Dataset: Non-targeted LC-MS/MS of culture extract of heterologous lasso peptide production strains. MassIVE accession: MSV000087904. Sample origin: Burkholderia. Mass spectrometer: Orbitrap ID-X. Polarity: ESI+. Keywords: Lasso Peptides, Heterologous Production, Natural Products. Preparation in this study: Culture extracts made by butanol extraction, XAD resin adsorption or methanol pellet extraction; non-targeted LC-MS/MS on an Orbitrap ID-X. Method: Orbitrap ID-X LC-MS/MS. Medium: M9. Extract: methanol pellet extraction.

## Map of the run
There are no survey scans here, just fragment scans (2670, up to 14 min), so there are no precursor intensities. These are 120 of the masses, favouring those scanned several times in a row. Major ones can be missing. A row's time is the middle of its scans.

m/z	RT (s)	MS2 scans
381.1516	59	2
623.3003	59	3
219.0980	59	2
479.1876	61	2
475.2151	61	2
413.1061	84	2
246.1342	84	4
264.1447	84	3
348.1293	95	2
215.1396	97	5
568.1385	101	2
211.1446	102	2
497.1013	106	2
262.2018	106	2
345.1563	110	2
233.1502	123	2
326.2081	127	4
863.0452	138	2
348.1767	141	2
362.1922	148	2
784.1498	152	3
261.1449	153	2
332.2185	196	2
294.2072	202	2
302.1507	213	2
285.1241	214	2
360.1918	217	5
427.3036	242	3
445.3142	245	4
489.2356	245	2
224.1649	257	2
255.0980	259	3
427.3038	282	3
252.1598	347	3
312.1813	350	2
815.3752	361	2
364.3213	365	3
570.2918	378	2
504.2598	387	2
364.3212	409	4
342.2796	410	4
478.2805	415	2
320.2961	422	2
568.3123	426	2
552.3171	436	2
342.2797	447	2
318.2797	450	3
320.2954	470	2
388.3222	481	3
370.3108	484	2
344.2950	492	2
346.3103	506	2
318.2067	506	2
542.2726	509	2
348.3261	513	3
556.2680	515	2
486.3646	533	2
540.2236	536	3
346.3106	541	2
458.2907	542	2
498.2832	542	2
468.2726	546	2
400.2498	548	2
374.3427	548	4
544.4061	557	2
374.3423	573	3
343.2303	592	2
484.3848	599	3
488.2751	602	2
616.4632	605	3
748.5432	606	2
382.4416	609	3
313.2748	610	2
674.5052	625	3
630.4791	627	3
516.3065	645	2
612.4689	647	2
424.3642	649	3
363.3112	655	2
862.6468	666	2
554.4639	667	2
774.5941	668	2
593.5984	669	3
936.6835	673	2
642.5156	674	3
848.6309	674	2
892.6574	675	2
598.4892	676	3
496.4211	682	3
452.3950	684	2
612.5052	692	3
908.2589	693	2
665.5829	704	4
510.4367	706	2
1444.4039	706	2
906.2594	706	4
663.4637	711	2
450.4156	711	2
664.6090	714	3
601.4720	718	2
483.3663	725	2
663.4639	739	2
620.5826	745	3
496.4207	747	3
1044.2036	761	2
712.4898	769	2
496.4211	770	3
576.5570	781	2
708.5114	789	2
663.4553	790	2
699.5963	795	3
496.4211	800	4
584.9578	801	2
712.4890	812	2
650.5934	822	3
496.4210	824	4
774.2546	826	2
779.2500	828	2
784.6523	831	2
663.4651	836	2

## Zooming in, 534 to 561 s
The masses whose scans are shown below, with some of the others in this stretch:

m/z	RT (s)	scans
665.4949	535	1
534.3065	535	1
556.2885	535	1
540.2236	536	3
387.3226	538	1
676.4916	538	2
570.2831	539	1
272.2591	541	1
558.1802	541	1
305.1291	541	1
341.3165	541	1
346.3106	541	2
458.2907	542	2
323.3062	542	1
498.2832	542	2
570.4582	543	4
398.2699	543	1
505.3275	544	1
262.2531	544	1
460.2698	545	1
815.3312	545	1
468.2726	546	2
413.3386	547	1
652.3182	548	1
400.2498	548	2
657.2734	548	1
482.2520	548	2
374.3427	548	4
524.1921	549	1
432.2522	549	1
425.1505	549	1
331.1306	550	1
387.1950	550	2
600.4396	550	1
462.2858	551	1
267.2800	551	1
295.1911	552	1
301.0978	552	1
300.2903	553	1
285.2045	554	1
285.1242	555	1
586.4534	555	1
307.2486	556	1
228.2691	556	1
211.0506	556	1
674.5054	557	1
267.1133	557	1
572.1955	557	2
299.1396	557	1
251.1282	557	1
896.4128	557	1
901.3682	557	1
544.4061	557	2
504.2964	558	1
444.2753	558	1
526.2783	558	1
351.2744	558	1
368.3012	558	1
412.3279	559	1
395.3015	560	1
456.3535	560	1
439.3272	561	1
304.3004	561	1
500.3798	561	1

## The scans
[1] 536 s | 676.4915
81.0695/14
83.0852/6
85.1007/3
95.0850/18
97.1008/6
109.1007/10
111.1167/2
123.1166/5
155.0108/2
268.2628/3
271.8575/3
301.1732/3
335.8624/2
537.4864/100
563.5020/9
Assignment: A weak lead: PA 33:2, C36H67O8P, [M+NH4]+. Confidence 0.50.
Peaks:
  81.0695 = C6H9+
  83.0852 = C6H11+
  95.0850 = C7H11+
  97.1008 = C7H13+
  109.1007 = C8H13+
  123.1166 = C9H15+
  537.4864 = C34H65O4+

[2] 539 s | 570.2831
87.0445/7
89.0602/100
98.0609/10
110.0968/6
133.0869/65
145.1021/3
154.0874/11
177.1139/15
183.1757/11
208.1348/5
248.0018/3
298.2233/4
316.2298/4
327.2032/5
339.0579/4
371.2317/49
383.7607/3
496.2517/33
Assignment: Low-mass fragments fit 110.0968 C7H12N+, 89.0602 C4H9O2+, 87.0445 C4H7O2+. Possible markers: 89.0602 (polyethylene glycol unit).

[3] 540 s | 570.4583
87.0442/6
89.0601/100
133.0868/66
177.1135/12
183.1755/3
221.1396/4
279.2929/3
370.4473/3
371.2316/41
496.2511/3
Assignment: Best ion formula, uncertain: C29H64NO9+. This spectrum alone may not be enough to confirm it. Confidence 0.64.
Peaks:
  87.0442 = C4H7O2+
  89.0601 = C4H9O2+
  133.0868 = C6H13O3+

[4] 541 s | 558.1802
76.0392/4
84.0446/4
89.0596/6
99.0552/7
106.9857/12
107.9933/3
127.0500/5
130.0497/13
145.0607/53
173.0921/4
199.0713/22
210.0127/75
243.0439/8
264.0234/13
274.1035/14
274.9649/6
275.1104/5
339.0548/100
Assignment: Low-mass fragments fit 145.0607 C5H9N2O3+, 130.0497 C5H8NO3+, 99.0552 C4H7N2O+, 89.0596 C4H9O2+.

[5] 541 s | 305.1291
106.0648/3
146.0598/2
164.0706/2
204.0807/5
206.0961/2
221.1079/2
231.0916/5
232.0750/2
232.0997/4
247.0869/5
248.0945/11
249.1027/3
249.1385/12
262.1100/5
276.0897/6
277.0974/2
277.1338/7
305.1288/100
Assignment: Ion C19H17N2O2+, likely [M+H]+ of C19H16N2O2; structure open. Confidence 0.99.
Peaks:
  106.0648 = C7H8N+
  146.0598 = C9H8NO+
  164.0706 = C9H10NO2+
  204.0807 = C15H10N+
  206.0961 = C15H12N+ (C4H5NO2 lost)
  221.1079 = C15H13N2+ (C4H4O2 lost)
  231.0916 = C16H11N2+ (C3H6O2 lost)
  232.0750 = C16H10NO+ (C3H7NO lost)
  232.0997 = C16H12N2+•
  247.0869 = C16H11N2O+ (C3H6O lost)
  248.0945 = C16H12N2O+•
  249.1027 = C16H13N2O+ (C3H4O lost)
  249.1385 = C17H17N2+ (C2O2 lost)
  262.1100 = C17H14N2O+•
  276.0897 = C17H12N2O2+•
  277.0974 = C17H13N2O2+ (C2H4 lost)
  277.1338 = C18H17N2O+ (CO lost)
  305.1288 = C19H17N2O2+ (precursor)

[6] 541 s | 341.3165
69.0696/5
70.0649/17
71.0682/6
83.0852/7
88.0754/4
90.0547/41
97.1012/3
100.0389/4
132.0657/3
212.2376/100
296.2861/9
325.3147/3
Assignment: Ion C20H41N2O2+, likely [M+H]+ of C20H40N2O2; structure open. Confidence 0.75.
Peaks:
  69.0696 = C5H9+
  70.0649 = C4H8N+
  83.0852 = C6H11+
  88.0754 = C4H10NO+
  90.0547 = C3H8NO2+
  212.2376 = C14H30N+

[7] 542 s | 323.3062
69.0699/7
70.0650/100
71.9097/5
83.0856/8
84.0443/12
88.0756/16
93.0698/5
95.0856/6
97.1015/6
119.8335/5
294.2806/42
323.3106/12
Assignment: Best ion formula, uncertain: C20H39N2O+. This ion alone may not settle the call. Confidence 0.69.
Peaks:
  69.0699 = C5H9+
  70.0650 = C4H8N+
  83.0856 = C6H11+
  84.0443 = C4H6NO+
  88.0756 = C4H10NO+
  93.0698 = C7H9+
  95.0856 = C7H11+
  97.1015 = C7H13+

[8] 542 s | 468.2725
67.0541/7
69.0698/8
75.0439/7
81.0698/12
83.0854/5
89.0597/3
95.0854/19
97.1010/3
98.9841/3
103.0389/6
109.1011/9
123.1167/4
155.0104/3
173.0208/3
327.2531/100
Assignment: Composition C21H43NO8P+; not identified further. Confidence 1.00. Class: Glycerophospholipids.
Peaks:
  67.0541 = C5H7+
  69.0698 = C5H9+
  75.0439 = C3H7O2+
  81.0698 = C6H9+
  83.0854 = C6H11+
  95.0854 = C7H11+
  103.0389 = C4H7O3+
  109.1011 = C8H13+
  123.1167 = C9H15+
  327.2531 = C19H35O4+

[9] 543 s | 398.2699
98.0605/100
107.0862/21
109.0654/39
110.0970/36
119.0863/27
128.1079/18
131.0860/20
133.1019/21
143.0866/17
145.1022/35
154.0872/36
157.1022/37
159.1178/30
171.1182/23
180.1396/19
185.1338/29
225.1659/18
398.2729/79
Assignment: Low-mass fragments fit 131.0860 C10H11+, 110.0970 C7H12N+, 109.0654 C7H9O+, 107.0862 C8H11+, 98.0605 C5H8NO+.

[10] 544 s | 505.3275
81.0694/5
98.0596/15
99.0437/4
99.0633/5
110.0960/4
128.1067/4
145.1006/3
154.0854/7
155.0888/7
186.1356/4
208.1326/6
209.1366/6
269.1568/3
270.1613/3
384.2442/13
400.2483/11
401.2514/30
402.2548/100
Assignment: Composition C28H45N2O6+; not identified further. This scan alone may not settle the call.

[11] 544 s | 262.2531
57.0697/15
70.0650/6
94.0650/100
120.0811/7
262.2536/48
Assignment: Ion C18H32N+, likely [M+H]+ of C18H31N; structure open. Confidence 0.71.
Candidates, with the chance of each:
  1-dodecyl-4-methylpyridin-1-ium, CCCCCCCCCCCC[n+]1ccc(C)cc1 as [M]+ 6%
  4-dodecylaniline, CCCCCCCCCCCCc1ccc(N)cc1 as [M+H]+ 5%
  1-dodecyl-2-methylpyridin-1-ium, CCCCCCCCCCCC[n+]1ccccc1C as [M]+ 4%
  1-dodecyl-3-methylpyridin-1-ium, CCCCCCCCCCCC[n+]1cccc(C)c1 as [M]+ 3%
  other 82%
Peaks:
  57.0697 = C4H9+
  70.0650 = C4H8N+
  94.0650 = C6H8N+
  120.0811 = C8H10N+
  262.2536 = C18H32N+ (precursor)

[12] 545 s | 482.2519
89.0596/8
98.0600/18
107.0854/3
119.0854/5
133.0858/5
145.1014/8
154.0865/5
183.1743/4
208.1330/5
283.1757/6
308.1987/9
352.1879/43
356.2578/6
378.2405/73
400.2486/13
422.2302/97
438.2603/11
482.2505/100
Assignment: Tentatively Spliceostatin E, CC(=O)OC(C)C=CC(=O)NC1CC(C)C(CC=C(C)C=CC2CC(C)=CC(=O)O2)OC1C (C26H37NO6, [M+Na]+). Confidence 0.66.
Candidates for C26H37NO6 [M+Na]+, with the chance of each:
  Spliceostatin E, CC(=O)OC(C)C=CC(=O)NC1CC(C)C(CC=C(C)C=CC2CC(C)=CC(=O)O2)OC1C 66%
  other 34%
Peaks:
  98.0600 = C5H8NO+
  119.0854 = C9H11+
  145.1014 = C11H13+
  154.0865 = C8H12NO2+
  183.1743 = C12H23O+
  208.1330 = C12H18NO2+
  308.1987 = C19H27NNaO+
  352.1879 = C20H27NNaO3+
  356.2578 = C23H34NO2+
  378.2405 = C23H33NNaO2+
  400.2486 = C24H34NO4+ (C2H3NaO2 lost)
  422.2302 = C24H33NNaO4+ (C2H4O2 lost)
  438.2603 = C25H37NNaO4+ (CO2 lost)
  482.2505 = C26H37NNaO6+ (precursor)

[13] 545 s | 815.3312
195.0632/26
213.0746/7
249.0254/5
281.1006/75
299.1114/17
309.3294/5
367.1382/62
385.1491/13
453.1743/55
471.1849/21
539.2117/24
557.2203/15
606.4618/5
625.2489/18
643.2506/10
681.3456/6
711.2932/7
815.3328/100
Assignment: [M+Na]+ of C36H56O19, probably CC(O)CC(=O)OC(C)CC(=O)OC(C)CC(=O)OC(C)CC(=O)OC(C)CC(=O)OC(C)CC(=O)OC(C)CC(=O)OC(C)CC(=O)OC(C)CC(=O)O. Confidence 0.79. Class: Carboxylic acids and derivatives.
Candidates for C36H56O19 [M+Na]+, with the chance of each:
  CC(O)CC(=O)OC(C)CC(=O)OC(C)CC(=O)OC(C)CC(=O)OC(C)CC(=O)OC(C)CC(=O)OC(C)CC(=O)OC(C)CC(=O)OC(C)CC(=O)O 79%
  other 21%
Peaks:
  195.0632 = C8H12NaO4+
  299.1114 = C14H19O7+
  367.1382 = C18H23O8+
  385.1491 = C18H25O9+
  815.3328 = C36H56NaO19+ (precursor)

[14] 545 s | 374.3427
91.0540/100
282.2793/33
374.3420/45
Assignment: Ion C25H44NO+, likely [M]+ of C25H44NO; structure open. Confidence 0.84. Class: Benzene and substituted derivatives.
Candidates for C25H44NO [M]+, with the chance of each:
  benzyl-hexadecanoyl-dimethylazanium, CCCCCCCCCCCCCCCC(=O)[N+](C)(C)Cc1ccccc1 49%
  CC(=O)CCCCCCCCCCCCCC[N+](C)(C)Cc1ccccc1 (in silico) 4%
  other 47%
Peaks:
  91.0540 = C7H7+
  282.2793 = C18H36NO+ (C7H8 lost)
  374.3420 = C25H44NO+ (precursor)

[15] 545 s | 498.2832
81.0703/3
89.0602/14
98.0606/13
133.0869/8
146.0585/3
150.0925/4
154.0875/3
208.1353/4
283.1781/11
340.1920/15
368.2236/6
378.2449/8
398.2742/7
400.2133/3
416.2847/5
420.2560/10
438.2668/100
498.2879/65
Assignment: Low-mass fragments fit 98.0606 C5H8NO+, 89.0602 C4H9O2+.

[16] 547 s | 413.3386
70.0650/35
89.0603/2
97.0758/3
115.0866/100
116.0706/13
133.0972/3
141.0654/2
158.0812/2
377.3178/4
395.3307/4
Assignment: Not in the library, but it fragments like FA 16:1 amide of ornithine offset by +44.0262 = +C2H4O. (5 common, 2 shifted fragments) Formula C23H44N2O4, [M+H]+. The link is tentative.
Peaks:
  70.0650 = C4H8N+
  97.0758 = C5H9N2+
  115.0866 = C5H11N2O+
  116.0706 = C5H10NO2+
  133.0972 = C5H13N2O2+
  377.3178 = C23H41N2O2+ (2 H2O lost)

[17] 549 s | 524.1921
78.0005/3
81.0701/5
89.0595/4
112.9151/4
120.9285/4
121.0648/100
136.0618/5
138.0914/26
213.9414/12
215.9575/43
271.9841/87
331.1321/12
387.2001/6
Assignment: Low-mass fragments fit 138.0914 C8H12NO+, 121.0648 C8H9O+.

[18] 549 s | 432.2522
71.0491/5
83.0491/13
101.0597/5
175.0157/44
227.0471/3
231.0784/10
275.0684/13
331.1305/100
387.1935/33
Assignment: Neutral losses: C2H7N to 387.1935. Low-mass fragments fit 83.0491 C5H7O+. Formula candidates: C21H39NO6P+ 0.42.

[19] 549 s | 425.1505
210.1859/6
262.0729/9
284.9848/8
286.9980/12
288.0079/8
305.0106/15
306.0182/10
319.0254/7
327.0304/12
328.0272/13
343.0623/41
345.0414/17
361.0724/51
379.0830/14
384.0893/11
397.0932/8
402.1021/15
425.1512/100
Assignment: Formula candidates: C26H21N2O4+ 0.09.

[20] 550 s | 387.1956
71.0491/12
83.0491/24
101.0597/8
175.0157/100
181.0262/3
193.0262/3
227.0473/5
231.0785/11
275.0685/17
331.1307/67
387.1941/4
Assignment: Low-mass fragments fit 101.0597 C5H9O2+, 83.0491 C5H7O+, 71.0491 C4H7O+.

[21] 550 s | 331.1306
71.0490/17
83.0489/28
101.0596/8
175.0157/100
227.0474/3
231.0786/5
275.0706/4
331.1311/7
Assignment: Formula candidates: C15H24O6P+ 0.55; C20H20NaO3+ 0.17; C12H24N2NaO5S+ 0.13. If right, neutral C15H23O6P, [M+H]+. Under C15H24O6P+: peaks explained: 231.0786 C10H16O4P+, 175.0157 C6H8O4P+, 101.0596 C5H9O2+, 83.0489 C5H7O+, 71.0490 C4H7O+.

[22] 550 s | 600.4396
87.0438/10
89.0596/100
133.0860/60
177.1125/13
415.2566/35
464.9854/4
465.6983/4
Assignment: Low-mass fragments fit 133.0860 C6H13O3+, 89.0596 C4H9O2+, 87.0438 C4H7O2+. Possible markers: 133.0860 (polyethylene glycol unit), 89.0596 (polyethylene glycol unit).

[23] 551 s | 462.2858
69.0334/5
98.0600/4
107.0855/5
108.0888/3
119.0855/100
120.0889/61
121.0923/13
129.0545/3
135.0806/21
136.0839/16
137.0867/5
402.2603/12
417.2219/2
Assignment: Composition C26H40NO6+; not identified further. This scan alone may not settle the call. Confidence 0.96.
Peaks:
  69.0334 = C4H5O+
  107.0855 = C8H11+
  119.0855 = C9H11+
  135.0806 = C9H11O+

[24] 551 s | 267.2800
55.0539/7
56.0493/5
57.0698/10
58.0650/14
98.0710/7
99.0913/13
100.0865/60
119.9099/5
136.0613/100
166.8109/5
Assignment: Best ion formula, uncertain: C17H35N2+. This ion alone may not settle the call. Much of the strong signal is not assigned to this ion.

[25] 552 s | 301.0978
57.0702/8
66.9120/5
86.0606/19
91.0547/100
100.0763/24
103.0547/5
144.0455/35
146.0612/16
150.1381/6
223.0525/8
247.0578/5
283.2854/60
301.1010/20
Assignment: Low-mass fragments fit 103.0547 C8H7+, 100.0763 C5H10NO+, 91.0547 C7H7+, 86.0606 C4H8NO+, 57.0702 C4H9+. Possible markers: 91.0547 (benzyl or tropylium).

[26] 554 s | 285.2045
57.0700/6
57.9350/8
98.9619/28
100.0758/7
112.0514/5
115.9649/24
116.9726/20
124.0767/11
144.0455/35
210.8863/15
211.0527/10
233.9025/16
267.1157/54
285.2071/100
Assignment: Low-mass fragments fit 57.0700 C4H9+.

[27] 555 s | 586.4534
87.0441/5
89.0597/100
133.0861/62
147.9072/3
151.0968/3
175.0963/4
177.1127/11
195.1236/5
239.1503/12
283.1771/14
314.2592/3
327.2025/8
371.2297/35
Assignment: Ion C29H64NO10+, likely [M+NH4]+ of C29H60O10; structure open. Confidence 0.84.
Peaks:
  87.0441 = C4H7O2+
  89.0597 = C4H9O2+
  133.0861 = C6H13O3+
  175.0963 = C8H15O4+
  177.1127 = C8H17O4+
  283.1771 = C15H25NO4+•
  327.2025 = C14H31O8+

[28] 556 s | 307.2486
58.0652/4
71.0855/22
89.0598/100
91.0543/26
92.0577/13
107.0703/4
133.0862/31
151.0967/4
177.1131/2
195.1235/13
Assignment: Tentatively CCCCCCCCOCCOCCOCCOCCO (C16H34O5, [M+H]+). Confidence 0.69. Class: Organooxygen compounds.
Candidates for C16H34O5 [M+H]+, with the chance of each:
  CCCCCCCCOCCOCCOCCOCCO 69%
  other 31%
Peaks:
  71.0855 = C5H11+
  89.0598 = C4H9O2+
  91.0543 = C7H7+
  133.0862 = C6H13O3+
  195.1235 = C8H19O5+

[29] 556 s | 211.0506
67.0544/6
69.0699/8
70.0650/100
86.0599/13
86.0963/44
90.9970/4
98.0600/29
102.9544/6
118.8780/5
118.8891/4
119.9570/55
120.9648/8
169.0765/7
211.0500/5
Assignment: Low-mass fragments fit 69.0699 C5H9+, 67.0544 C5H7+.

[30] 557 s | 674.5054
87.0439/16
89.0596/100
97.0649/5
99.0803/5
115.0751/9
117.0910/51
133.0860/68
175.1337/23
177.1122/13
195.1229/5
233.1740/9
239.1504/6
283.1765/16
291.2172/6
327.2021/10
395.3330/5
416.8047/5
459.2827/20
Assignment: Best ion formula, uncertain: C33H72NO12+. Confidence 0.62.
Candidates for C33H68O12 [M+NH4]+, with the chance of each:
  CCCCCCCCCCCOCCOCCOCCOCCOCCOCCOCCOCCOCCOCCOCCO 21%
  other 79%
Peaks:
  87.0439 = C4H7O2+
  89.0596 = C4H9O2+
  97.0649 = C6H9O+
  99.0803 = C6H11O+
  115.0751 = C6H11O2+
  117.0910 = C6H13O2+
  133.0860 = C6H13O3+
  175.1337 = C9H19O3+
  177.1122 = C8H17O4+
  195.1229 = C8H19O5+
  233.1740 = C12H25O4+
  283.1765 = C15H25NO4+•
  291.2172 = C15H31O5+
  327.2021 = C14H31O8+

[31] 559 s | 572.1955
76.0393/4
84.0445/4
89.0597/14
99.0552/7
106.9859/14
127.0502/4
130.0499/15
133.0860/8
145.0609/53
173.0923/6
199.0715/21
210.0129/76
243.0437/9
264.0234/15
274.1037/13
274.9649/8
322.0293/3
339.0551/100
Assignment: Low-mass fragments fit 173.0923 C7H13N2O3+, 145.0609 C5H9N2O3+, 133.0860 C6H13O3+, 130.0499 C5H8NO3+, 99.0552 C4H7N2O+, 89.0597 C4H9O2+.

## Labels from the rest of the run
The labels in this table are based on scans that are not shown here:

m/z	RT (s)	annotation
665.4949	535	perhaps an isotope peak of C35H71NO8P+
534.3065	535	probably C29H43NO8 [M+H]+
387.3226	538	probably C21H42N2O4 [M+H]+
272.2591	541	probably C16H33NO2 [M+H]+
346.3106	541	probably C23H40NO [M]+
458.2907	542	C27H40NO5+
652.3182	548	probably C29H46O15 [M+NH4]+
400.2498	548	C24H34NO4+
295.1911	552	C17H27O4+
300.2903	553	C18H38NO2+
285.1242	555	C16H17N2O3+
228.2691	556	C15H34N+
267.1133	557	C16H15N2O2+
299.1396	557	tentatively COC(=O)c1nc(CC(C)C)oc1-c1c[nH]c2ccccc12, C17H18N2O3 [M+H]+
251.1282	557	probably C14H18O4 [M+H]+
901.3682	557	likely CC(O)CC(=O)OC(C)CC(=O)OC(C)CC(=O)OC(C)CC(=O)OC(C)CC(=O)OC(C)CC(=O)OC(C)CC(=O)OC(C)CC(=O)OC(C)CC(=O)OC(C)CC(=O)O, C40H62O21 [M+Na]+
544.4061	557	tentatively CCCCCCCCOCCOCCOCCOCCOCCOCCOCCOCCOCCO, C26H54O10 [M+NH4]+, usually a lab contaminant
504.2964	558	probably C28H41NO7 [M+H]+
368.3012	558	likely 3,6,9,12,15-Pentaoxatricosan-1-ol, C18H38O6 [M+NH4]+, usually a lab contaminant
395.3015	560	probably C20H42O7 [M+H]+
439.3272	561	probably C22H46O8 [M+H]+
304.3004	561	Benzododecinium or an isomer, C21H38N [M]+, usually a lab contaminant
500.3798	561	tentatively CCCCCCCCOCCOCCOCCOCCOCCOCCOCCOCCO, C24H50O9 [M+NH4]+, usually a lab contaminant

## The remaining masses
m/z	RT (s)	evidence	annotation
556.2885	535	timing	probably [M+Na]+ of the molecule that gives 534.3065 (C29H43NO8)
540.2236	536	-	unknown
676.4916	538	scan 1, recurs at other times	tentatively PA 33:2, C36H67O8P [M+NH4]+ (perhaps background, or a peak's tail)
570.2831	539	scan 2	unknown
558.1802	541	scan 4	unknown
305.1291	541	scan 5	probably C19H16N2O2 [M+H]+
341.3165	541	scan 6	probably C20H40N2O2 [M+H]+
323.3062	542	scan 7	tentatively C20H39N2O+
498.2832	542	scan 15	unknown
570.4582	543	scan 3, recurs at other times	tentatively C29H64NO9+ (perhaps background, or a peak's tail)
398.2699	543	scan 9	unknown
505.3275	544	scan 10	probably C28H45N2O6+
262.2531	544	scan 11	probably C18H31N [M+H]+
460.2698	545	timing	probably [M+H]+ of the molecule that gives 482.2520 (tentatively Spliceostatin E)
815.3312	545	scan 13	likely CC(O)CC(=O)OC(C)CC(=O)OC(C)CC(=O)OC(C)CC(=O)OC(C)CC(=O)OC(C)CC(=O)OC(C)CC(=O)OC(C)CC(=O)OC(C)CC(=O)O, C36H56O19 [M+Na]+, usually a lab contaminant
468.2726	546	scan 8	C21H43NO8P+
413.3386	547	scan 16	probably C23H44N2O4 [M+H]+
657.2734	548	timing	probably [M+Na]+ of the molecule that gives 652.3182 (C29H46O15)
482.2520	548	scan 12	tentatively Spliceostatin E, C26H37NO6 [M+Na]+
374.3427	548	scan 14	probably C25H44NO [M]+
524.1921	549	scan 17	unknown
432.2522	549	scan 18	unknown
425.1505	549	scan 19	unknown
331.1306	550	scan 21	unknown
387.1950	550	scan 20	unknown
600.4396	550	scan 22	unknown
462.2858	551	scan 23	probably C26H40NO6+
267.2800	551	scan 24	tentatively C17H35N2+ (the spectrum may be mixed)
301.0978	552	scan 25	unknown
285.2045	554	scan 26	unknown
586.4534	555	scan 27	probably C29H60O10 [M+NH4]+
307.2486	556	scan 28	tentatively CCCCCCCCOCCOCCOCCOCCO, C16H34O5 [M+H]+, usually a lab contaminant
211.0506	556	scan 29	unknown
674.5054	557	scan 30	tentatively C33H72NO12+
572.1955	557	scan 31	unknown
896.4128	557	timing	probably [M+NH4]+ of the molecule that gives 901.3682 (C40H62O21)
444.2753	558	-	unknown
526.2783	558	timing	probably [M+Na]+ of the molecule that gives 504.2964 (C28H41NO7)
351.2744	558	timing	probably [M+H]+ of the molecule that gives 368.3012 (likely 3,6,9,12,15-Pentaoxatricosan-1-ol), usually a lab contaminant
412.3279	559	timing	probably [M+NH4]+ of the molecule that gives 395.3015 (C20H42O7)
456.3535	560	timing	probably [M+NH4]+ of the molecule that gives 439.3272 (C22H46O8)

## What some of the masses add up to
- At 535 s, 2 masses probably come from one molecule, C29H43NO8: 534.3065 [M+H]+ and 556.2885 [M+Na]+.
- At 548 s, 2 masses probably come from one molecule, C29H46O15: 652.3182 [M+NH4]+ and 657.2734 [M+Na]+.
- At 548 s, 2 masses probably come from one molecule, tentatively Spliceostatin E (C26H37NO6): 482.2520 [M+Na]+ and 460.2698 [M+H]+.
- At 557 s, 2 masses probably come from one molecule, likely CC(O)CC(=O)OC(C)CC(=O)OC(C)CC(=O)OC(C)CC(=O)OC(C)CC(=O)OC(C)CC(=O)OC(C)CC(=O)OC(C)CC(=O)OC(C)CC(=O)OC(C)CC(=O)O (C40H62O21): 901.3682 [M+Na]+ and 896.4128 [M+NH4]+.
- At 558 s, 2 masses probably come from one molecule, C28H41NO7: 504.2964 [M+H]+ and 526.2783 [M+Na]+.
- At 558 s, 2 masses probably come from one molecule, likely 3,6,9,12,15-Pentaoxatricosan-1-ol (C18H38O6), usually a lab contaminant: 368.3012 [M+NH4]+ and 351.2744 [M+H]+.
- At 560 s, 2 masses probably come from one molecule, C20H42O7: 395.3015 [M+H]+ and 412.3279 [M+NH4]+.
- At 561 s, 2 masses probably come from one molecule, C22H46O8: 439.3272 [M+H]+ and 456.3535 [M+NH4]+.